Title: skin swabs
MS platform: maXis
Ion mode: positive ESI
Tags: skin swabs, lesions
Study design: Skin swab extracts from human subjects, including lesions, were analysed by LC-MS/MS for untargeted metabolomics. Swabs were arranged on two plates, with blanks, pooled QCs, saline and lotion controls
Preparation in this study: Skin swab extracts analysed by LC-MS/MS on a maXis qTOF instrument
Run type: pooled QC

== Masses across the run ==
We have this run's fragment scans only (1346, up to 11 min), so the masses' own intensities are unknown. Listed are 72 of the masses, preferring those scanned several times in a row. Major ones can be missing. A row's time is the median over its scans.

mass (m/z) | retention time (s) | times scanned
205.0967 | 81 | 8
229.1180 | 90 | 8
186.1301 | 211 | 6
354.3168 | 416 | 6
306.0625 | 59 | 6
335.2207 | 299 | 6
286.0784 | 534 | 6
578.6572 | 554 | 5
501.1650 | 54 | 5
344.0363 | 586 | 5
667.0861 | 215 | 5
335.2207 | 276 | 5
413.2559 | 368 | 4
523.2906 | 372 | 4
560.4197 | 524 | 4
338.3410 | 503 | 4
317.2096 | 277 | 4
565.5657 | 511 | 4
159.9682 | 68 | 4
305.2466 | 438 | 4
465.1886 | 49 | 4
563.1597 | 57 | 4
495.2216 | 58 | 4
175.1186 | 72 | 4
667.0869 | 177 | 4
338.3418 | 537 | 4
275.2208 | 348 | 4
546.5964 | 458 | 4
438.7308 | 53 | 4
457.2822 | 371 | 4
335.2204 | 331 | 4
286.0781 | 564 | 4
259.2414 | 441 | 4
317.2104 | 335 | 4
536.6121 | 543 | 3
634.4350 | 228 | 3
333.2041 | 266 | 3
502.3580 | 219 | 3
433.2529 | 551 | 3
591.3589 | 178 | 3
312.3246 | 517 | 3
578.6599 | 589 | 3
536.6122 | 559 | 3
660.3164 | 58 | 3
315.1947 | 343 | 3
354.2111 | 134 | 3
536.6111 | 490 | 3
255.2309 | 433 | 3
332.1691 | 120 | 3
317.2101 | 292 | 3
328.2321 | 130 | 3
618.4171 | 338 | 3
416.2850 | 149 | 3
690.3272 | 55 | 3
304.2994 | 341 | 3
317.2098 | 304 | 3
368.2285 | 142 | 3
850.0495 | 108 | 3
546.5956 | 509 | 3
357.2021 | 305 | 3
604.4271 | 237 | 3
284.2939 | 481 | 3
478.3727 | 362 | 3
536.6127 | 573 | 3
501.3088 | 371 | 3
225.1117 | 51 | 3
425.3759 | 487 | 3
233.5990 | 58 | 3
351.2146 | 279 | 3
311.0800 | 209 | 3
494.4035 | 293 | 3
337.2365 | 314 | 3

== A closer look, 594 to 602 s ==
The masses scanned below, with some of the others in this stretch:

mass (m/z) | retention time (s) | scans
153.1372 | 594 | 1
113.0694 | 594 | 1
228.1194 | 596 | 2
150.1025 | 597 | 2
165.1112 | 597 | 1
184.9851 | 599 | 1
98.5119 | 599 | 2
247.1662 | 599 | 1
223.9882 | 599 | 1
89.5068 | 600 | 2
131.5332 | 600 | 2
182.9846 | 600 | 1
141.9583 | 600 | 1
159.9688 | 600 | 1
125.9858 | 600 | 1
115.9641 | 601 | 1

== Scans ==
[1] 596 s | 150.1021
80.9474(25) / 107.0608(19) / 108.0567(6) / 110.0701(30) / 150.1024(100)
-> C8H12N3+; most likely C8H11N3 as [M+H]+. No structure assigned. Estimated probability 0.86.
Possible structures for C8H11N3 [M+H]+ (probability): 2-methyl-1,2,3,4-tetrahydropyrido[2,3-b]pyrazine, CC1CNc2ncccc2N1: 37%; N-[4-methyl-1-[(Z)-prop-1-enyl]imidazol-2-yl]methanimine, C=Nc1nc(C)cn1C=CC: 8%; 2,3,4,5-tetrahydro-1H-pyrido[3,4-b][1,4]diazepine, c1cc2c(cn1)NCCCN2: 5%; 4-N-cyclopropylpyridine-3,4-diamine, Nc1cnccc1NC1CC1: 5%; not listed: 45%
Peak formulas, by exact mass: 150.1024 = C8H12N3+ precursor; 110.0701 = C5H8N3+ (loss of C3H4); 108.0567 = C5H6N3+ (loss of C3H6); 107.0608 = C6H7N2+ (loss of C2H5N)

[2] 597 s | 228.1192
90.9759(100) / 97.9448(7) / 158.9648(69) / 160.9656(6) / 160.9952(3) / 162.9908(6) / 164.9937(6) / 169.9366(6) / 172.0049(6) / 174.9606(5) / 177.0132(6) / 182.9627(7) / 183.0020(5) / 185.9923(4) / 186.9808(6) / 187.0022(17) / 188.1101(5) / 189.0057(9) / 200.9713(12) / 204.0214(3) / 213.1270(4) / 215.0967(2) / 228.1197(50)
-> Tentative composition C9H19NNaO4+. Another ion of the same compound would help confirm this. Some main peaks are unassigned, so the spectrum may be mixed.

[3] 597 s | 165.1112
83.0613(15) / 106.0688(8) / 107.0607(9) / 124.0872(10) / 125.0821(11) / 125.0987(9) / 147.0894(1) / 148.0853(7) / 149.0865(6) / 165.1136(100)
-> Ion formula C8H13N4+; adduct and structure open. Estimated probability 1.00.
Peak formulas, by exact mass: 165.1136 = C8H13N4+ precursor; 148.0853 = C8H10N3+ (loss of NH3); 125.0821 = C5H9N4+ (loss of C3H4); 124.0872 = C6H10N3+ (loss of C2H3N); 107.0607 = C6H7N2+ (loss of C2H6N2); 83.0613 = C4H7N2+ (loss of C4H6N2)

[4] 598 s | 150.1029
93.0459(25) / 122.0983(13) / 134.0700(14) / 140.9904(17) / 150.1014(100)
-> Tentative composition C8H12N3+. Estimated probability 0.52.
Possible structures for C8H11N3 [M+H]+ (probability): 4-N-cyclopropylpyridine-3,4-diamine, Nc1cnccc1NC1CC1: 15%; 3-methyl-1,2,3,4-tetrahydropyrido[3,4-b]pyrazine, CC1CNc2ccncc2N1: 4%; 5-methyl-N-[(Z)-prop-1-enyl]pyrimidin-4-amine, CC=CNc1ncncc1C: 3%; not listed: 78%
Peak formulas, by exact mass: 150.1014 = C8H12N3+ precursor; 134.0700 = C7H8N3+ (loss of CH4); 93.0459 = C5H5N2+ (loss of C3H7N)

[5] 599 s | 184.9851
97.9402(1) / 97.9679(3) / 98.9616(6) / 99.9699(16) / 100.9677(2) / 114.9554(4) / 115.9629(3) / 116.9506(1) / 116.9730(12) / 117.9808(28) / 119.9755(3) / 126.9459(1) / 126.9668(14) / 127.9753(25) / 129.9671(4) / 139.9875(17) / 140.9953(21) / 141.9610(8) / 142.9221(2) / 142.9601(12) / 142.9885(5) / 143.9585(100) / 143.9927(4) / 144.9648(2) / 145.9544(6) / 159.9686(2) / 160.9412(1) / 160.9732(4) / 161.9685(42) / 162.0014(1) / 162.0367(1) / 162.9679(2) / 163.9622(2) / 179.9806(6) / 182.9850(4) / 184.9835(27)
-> Reads as inorganic or metal-containing ion. Estimated probability 0.80.

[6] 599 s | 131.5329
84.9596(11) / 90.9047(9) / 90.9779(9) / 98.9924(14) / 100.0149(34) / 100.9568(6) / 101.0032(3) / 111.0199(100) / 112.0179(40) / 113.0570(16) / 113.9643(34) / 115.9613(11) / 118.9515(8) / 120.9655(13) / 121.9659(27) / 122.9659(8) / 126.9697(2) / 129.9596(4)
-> Reads as inorganic or metal-containing ion. This scan alone may not settle the call. Estimated probability 0.61.

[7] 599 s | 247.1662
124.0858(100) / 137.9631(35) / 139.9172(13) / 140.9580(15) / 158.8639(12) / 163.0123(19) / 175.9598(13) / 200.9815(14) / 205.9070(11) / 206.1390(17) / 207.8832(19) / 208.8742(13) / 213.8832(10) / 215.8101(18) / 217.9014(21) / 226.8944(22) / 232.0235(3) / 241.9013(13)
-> Ion formula C12H19N6+; adduct and structure open. This scan alone may not settle the call. Some main peaks are unassigned, so the spectrum may be mixed.

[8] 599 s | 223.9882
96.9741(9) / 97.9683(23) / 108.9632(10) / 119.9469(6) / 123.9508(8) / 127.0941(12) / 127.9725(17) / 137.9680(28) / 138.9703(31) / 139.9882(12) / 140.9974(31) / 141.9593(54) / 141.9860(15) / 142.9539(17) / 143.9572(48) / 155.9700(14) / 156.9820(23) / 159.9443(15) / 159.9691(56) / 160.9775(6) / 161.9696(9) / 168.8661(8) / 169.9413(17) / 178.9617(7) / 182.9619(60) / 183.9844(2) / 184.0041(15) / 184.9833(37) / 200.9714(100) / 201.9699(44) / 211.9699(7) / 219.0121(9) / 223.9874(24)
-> Reads as inorganic or metal-containing ion. This scan alone may not settle the call. Estimated probability 0.78.

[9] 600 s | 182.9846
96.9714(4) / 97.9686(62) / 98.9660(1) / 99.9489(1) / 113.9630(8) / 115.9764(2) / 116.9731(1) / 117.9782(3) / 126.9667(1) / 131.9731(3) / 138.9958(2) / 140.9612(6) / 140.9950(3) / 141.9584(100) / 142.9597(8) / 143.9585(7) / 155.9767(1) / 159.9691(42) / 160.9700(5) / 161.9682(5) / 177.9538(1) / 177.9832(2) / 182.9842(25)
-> Reads as inorganic or metal-containing ion. Estimated probability 0.80.

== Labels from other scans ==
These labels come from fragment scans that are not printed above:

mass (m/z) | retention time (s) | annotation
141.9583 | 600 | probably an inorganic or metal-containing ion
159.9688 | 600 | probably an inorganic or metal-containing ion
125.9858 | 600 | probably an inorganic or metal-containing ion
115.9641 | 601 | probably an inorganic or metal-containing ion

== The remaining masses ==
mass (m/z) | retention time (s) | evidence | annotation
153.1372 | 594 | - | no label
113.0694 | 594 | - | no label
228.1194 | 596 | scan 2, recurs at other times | tentatively C9H19NNaO4+ (the spectrum may be mixed) (perhaps background, or a peak's tail)
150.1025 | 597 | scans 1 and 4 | probably C8H11N3 [M+H]+
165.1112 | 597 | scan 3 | C8H13N4+
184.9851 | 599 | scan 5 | probably an inorganic or metal-containing ion
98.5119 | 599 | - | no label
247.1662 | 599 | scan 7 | probably C12H19N6+ (the spectrum may be mixed)
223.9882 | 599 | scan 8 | probably an inorganic or metal-containing ion
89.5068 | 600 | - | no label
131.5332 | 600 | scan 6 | probably an inorganic or metal-containing ion
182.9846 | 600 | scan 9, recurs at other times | probably an inorganic or metal-containing ion (perhaps background, or a peak's tail)